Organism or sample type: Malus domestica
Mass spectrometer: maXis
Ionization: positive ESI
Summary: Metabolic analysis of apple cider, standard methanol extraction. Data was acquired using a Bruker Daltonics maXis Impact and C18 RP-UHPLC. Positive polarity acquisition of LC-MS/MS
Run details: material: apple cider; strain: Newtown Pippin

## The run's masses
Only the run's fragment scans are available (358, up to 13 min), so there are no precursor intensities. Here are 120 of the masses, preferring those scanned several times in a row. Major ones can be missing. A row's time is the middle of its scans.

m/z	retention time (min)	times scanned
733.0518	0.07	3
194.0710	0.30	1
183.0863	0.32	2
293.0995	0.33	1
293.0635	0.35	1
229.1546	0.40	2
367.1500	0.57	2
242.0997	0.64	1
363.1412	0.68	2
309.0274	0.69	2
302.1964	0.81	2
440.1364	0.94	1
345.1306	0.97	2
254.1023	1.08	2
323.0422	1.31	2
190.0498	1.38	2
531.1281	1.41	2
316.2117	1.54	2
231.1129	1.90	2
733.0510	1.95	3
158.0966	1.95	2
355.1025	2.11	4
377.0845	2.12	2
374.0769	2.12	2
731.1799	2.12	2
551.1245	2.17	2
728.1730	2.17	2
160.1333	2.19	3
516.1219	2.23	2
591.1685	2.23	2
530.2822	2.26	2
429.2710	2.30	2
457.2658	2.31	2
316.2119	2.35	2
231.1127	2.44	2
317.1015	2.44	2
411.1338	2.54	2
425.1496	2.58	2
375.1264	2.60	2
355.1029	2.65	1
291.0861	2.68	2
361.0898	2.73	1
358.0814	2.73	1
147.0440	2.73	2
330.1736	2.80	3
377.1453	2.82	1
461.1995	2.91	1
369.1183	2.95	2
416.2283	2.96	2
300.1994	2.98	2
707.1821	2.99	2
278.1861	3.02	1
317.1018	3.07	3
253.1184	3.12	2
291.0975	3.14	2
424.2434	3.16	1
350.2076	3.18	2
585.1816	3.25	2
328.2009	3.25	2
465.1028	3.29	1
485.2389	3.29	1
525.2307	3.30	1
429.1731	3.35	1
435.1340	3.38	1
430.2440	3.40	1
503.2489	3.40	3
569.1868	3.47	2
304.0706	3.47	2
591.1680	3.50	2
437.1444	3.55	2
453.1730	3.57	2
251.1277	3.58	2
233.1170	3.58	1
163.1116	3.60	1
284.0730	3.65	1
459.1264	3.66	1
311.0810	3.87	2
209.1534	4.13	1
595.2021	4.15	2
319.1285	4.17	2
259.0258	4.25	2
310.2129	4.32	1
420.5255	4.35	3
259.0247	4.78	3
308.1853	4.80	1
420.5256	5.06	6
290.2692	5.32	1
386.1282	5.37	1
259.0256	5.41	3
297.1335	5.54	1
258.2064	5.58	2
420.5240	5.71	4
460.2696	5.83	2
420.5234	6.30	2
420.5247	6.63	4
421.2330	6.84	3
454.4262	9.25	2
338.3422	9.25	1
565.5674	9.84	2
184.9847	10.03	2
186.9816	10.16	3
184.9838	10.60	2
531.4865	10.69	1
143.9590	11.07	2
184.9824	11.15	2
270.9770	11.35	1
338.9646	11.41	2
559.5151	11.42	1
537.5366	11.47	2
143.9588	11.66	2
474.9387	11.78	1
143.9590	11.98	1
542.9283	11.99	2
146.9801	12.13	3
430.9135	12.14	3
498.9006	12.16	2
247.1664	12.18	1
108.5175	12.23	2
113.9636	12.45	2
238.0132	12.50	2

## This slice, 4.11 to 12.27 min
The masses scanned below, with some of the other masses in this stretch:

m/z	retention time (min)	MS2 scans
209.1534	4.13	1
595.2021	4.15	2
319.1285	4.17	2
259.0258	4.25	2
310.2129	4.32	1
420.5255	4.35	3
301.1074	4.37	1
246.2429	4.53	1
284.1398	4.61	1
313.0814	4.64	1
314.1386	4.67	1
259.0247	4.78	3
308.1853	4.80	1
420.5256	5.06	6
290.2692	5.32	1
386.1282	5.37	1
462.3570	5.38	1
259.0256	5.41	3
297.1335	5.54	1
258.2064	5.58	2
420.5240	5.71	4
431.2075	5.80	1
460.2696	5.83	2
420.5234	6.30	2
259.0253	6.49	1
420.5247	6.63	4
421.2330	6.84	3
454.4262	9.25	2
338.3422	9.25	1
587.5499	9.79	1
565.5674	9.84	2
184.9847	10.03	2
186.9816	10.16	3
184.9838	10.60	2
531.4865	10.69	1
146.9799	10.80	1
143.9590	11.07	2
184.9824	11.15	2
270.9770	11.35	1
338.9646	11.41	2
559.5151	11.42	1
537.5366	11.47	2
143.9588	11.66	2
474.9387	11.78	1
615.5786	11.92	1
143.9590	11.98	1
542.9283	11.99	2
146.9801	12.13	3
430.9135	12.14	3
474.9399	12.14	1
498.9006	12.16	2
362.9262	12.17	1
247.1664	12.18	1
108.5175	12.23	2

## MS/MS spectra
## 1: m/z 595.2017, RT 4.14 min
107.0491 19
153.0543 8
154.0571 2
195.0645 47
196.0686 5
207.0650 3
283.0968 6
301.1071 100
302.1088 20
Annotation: Ion formula probably C28H35O14+.
Peaks: m/z 301.1071 C17H17O5+ | m/z 283.0968 C17H15O4+ | m/z 195.0645 C10H11O4+ | m/z 153.0543 C8H9O3+ | m/z 107.0491 C7H7O+

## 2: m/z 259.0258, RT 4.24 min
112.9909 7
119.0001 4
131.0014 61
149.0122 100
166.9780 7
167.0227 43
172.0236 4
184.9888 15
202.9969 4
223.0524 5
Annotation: Reads as metal adduct ion.

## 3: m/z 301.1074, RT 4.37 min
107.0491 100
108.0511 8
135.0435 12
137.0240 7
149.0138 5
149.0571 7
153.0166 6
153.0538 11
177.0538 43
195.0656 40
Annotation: C17H17O5+; most likely C17H16O5 as [M+H]+. No structure assigned.
Peaks: m/z 195.0656 C10H11O4+ (C7H6O lost) | m/z 177.0538 C10H9O3+ (C7H8O2 lost) | m/z 153.0538 C8H9O3+ (C9H8O2 lost) | m/z 137.0240 C7H5O3+ (C10H12O2 lost) | m/z 135.0435 C8H7O2+ (C9H10O3 lost) | m/z 107.0491 C7H7O+ (C10H10O4 lost)

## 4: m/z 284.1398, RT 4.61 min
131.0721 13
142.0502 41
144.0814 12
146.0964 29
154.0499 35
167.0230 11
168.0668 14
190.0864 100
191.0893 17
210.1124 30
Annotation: Ion formula probably C16H18N3O2+.
Peaks: m/z 190.0864 C11H12NO2+ (C5H6N2 lost) | m/z 146.0964 C10H12N+ (C6H6N2O2 lost) | m/z 144.0814 C10H10N+ (C6H8N2O2 lost) | m/z 131.0721 C9H9N+•

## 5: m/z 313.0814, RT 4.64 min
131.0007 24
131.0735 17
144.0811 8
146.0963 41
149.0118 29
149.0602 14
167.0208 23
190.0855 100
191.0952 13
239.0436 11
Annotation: Reads as metal adduct ion. A better scan would help confirm this.

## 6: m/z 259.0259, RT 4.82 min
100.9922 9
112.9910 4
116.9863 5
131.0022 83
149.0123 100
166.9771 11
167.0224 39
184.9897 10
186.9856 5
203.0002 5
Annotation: Reads as metal adduct ion.

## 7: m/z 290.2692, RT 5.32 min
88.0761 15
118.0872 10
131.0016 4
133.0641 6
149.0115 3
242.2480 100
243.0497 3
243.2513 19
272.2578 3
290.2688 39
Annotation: C16H36NO3+; most likely C16H35NO3 as [M+H]+. No structure assigned. Likely class: Organonitrogen compounds.
Peaks: m/z 290.2688 precursor | m/z 242.2480 C15H32NO+ (CH4O2 lost) | m/z 88.0761 C4H10NO+
Candidates for C16H35NO3 [M+H]+, with the chance of each: 0.46 N,N-bis(2-hydroxyethyl)dodecan-1-amine oxide, CCCCCCCCCCCC[N+]([O-])(CCO)CCO | 0.54 other

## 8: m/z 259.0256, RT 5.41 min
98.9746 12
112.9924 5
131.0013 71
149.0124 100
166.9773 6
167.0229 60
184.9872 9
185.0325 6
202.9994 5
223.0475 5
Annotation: Reads as metal adduct ion.

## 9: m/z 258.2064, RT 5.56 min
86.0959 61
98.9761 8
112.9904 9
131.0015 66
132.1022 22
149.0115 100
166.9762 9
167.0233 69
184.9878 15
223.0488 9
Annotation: Ion formula probably C14H28NO3+. Much of the strong signal is not assigned to this ion.

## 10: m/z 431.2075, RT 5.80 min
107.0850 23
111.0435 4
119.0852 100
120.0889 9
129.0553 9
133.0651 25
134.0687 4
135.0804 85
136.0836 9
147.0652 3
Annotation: Ion formula probably C24H31O7+.
Peaks: m/z 135.0804 C9H11O+ | m/z 133.0651 C9H9O+ | m/z 129.0553 C6H9O3+ | m/z 119.0852 C9H11+ | m/z 111.0435 C6H7O2+ | m/z 107.0850 C8H11+

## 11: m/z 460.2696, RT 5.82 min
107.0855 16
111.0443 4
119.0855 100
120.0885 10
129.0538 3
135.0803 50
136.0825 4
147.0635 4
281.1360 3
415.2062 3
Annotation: By mass alone: 135.0803 C9H11O+, 119.0855 C9H11+, 107.0855 C8H11+. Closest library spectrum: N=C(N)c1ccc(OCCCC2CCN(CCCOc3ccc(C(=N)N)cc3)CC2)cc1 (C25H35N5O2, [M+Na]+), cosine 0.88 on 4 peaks; too weak to name it.

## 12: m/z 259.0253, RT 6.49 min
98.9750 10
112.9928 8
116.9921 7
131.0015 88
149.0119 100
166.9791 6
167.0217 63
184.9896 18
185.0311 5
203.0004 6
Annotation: Reads as metal adduct ion.

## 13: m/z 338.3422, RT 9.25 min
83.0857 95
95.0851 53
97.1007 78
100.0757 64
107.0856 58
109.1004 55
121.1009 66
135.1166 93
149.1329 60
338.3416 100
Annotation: C22H44NO+; most likely C22H43NO as [M+H]+. No structure assigned. Likely class: Fatty Acyls.
Peaks: m/z 338.3416 precursor | m/z 149.1329 C11H17+ | m/z 135.1166 C10H15+ | m/z 121.1009 C9H13+ | m/z 109.1004 C8H13+ | m/z 107.0856 C8H11+ | m/z 100.0757 C5H10NO+ | m/z 97.1007 C7H13+ | m/z 95.0851 C7H11+ | m/z 83.0857 C6H11+

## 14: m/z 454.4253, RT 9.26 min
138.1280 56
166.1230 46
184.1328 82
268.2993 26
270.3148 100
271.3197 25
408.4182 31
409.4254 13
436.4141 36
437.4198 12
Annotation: Tentatively 10-(octadecylamino)-10-oxodecanoic acid, CCCCCCCCCCCCCCCCCCNC(=O)CCCCCCCCC(=O)O or a related isomer (C28H55NO3, [M+H]+). Likely class: Fatty Acyls.
Peaks: m/z 436.4141 C28H54NO2+ (H2O lost) | m/z 270.3148 C18H40N+ (C10H16O3 lost) | m/z 268.2993 C18H38N+ (C10H18O3 lost) | m/z 184.1328 C10H18NO2+ | m/z 166.1230 C10H16NO+ | m/z 138.1280 C9H16N+

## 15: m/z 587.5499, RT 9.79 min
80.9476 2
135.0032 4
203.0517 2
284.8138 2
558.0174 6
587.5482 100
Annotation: Composition C36H72N2NaO2+; not identified further. Another ion of the same compound would help confirm this.

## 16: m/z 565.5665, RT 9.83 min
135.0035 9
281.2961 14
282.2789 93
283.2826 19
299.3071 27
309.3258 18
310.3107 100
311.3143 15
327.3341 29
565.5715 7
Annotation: Likely N-[2-(hexadecanoylamino)ethyl]octadecanamide, CCCCCCCCCCCCCCCCCC(=O)NCCNC(=O)CCCCCCCCCCCCCCC or a close isomer (C36H72N2O2, [M+H]+). Likely class: Fatty Acyls.
Peaks: m/z 565.5715 precursor | m/z 310.3107 C20H40NO+ | m/z 309.3258 C20H41N2+ | m/z 282.2789 C18H36NO+

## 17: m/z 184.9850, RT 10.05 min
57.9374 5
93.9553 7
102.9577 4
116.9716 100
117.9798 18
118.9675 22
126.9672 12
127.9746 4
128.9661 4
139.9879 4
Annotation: Reads as inorganic or metal-containing ion.

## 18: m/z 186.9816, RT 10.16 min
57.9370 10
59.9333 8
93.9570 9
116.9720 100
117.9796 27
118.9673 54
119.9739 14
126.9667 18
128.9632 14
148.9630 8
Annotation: Reads as inorganic or metal-containing ion.

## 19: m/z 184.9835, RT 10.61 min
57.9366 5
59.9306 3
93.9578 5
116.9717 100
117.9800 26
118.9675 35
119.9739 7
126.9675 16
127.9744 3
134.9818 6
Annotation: Reads as inorganic or metal-containing ion.

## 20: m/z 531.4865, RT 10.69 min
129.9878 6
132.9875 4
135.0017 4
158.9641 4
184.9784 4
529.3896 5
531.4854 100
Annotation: Composition C32H64N2NaO2+; not identified further. Another ion of the same compound would help confirm this.

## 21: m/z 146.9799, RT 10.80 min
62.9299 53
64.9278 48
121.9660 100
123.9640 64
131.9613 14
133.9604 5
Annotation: Reads as inorganic or metal-containing ion.

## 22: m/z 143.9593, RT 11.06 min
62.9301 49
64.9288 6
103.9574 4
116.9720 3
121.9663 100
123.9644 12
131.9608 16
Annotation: Reads as inorganic or metal-containing ion.

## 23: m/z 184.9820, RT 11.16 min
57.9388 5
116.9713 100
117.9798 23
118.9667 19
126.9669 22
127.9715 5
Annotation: Reads as inorganic or metal-containing ion.

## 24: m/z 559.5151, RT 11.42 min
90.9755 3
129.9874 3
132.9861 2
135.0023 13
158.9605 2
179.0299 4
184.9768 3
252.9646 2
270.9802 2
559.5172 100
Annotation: Composition C34H68N2NaO2+; not identified further. Another ion of the same compound would help confirm this.

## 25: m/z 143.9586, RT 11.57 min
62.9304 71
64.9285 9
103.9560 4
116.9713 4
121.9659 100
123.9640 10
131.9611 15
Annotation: Reads as inorganic or metal-containing ion.

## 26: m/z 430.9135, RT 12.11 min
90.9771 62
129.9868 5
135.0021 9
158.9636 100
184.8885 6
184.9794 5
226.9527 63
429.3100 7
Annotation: Reads as salt cluster ion.

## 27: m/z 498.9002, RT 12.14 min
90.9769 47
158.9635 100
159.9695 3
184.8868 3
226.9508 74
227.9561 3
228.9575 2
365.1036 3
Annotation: Reads as salt cluster ion.

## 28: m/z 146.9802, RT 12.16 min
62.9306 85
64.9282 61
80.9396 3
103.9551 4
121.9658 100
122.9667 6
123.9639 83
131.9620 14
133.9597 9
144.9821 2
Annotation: Reads as inorganic or metal-containing ion.

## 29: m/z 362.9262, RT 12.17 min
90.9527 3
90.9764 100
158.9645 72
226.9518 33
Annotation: Reads as salt cluster ion.

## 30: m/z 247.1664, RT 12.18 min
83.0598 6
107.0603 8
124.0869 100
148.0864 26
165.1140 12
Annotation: Ion formula probably C12H19N6+.
Peaks: m/z 165.1140 C8H13N4+ (C4H6N2 lost) | m/z 148.0864 C8H10N3+ (C4H9N3 lost) | m/z 124.0869 C6H10N3+ (C6H9N3 lost) | m/z 107.0603 C6H7N2+ (C6H12N4 lost) | m/z 83.0598 C4H7N2+ (C8H12N4 lost)

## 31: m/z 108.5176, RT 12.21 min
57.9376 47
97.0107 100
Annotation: Reads as inorganic or metal-containing ion. A better scan would help confirm this.

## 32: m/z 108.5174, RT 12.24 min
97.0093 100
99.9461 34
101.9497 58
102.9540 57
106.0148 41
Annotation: Reads as inorganic or metal-containing ion. A better scan would help confirm this.

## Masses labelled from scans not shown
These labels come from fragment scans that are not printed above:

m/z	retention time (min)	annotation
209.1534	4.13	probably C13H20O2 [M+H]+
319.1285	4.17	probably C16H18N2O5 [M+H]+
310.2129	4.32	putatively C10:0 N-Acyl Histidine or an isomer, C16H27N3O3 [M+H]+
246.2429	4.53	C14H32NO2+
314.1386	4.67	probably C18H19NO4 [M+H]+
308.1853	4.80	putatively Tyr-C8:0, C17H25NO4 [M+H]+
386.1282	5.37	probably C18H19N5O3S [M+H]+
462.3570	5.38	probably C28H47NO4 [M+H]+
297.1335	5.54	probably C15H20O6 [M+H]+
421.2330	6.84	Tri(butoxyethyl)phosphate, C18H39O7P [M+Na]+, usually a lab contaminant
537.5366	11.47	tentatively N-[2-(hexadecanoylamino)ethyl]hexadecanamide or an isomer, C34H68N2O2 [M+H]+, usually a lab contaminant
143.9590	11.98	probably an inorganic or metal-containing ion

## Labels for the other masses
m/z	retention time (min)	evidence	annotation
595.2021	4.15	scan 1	tentatively C28H35O14+
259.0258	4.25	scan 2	probably a metal adduct ion
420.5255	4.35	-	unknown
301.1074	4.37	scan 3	probably C17H16O5 [M+H]+
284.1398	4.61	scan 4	tentatively C16H18N3O2+
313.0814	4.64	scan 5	probably a metal adduct ion
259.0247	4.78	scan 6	probably a metal adduct ion
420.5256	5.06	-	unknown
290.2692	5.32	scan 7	probably C16H35NO3 [M+H]+
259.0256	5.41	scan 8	probably a metal adduct ion
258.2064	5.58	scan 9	tentatively C14H28NO3+ (the spectrum may be mixed)
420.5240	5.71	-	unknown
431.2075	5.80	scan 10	tentatively C24H31O7+
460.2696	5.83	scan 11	unknown
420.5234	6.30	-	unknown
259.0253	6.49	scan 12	probably a metal adduct ion
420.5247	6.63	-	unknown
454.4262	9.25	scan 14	tentatively 10-(octadecylamino)-10-oxodecanoic acid or an isomer, C28H55NO3 [M+H]+, usually a lab contaminant
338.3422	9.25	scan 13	probably C22H43NO [M+H]+
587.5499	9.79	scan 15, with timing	probably [M+Na]+ of the molecule that gives 565.5674 (likely N-[2-(hexadecanoylamino)ethyl]octadecanamide or an isomer), usually a lab contaminant
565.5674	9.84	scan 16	likely N-[2-(hexadecanoylamino)ethyl]octadecanamide or an isomer, C36H72N2O2 [M+H]+, usually a lab contaminant
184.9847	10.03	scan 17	probably an inorganic or metal-containing ion
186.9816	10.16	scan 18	probably an inorganic or metal-containing ion
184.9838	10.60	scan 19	probably an inorganic or metal-containing ion
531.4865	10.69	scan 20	probably C32H64N2NaO2+
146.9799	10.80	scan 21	probably an inorganic or metal-containing ion
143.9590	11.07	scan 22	probably an inorganic or metal-containing ion
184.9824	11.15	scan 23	probably an inorganic or metal-containing ion
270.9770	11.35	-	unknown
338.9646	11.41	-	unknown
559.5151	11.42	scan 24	probably C34H68N2NaO2+
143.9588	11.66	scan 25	probably an inorganic or metal-containing ion
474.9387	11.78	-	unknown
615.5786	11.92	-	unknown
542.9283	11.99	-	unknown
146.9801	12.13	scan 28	probably an inorganic or metal-containing ion
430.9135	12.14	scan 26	probably a salt cluster ion
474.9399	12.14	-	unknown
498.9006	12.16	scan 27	probably a salt cluster ion
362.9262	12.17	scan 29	probably a salt cluster ion
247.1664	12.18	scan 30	tentatively C12H19N6+
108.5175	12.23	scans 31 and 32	probably an inorganic or metal-containing ion

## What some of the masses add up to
- At 9.84 min, 2 masses probably come from one molecule, likely N-[2-(hexadecanoylamino)ethyl]octadecanamide or an isomer (C36H72N2O2), usually a lab contaminant: 565.5674 [M+H]+ and 587.5499 [M+Na]+.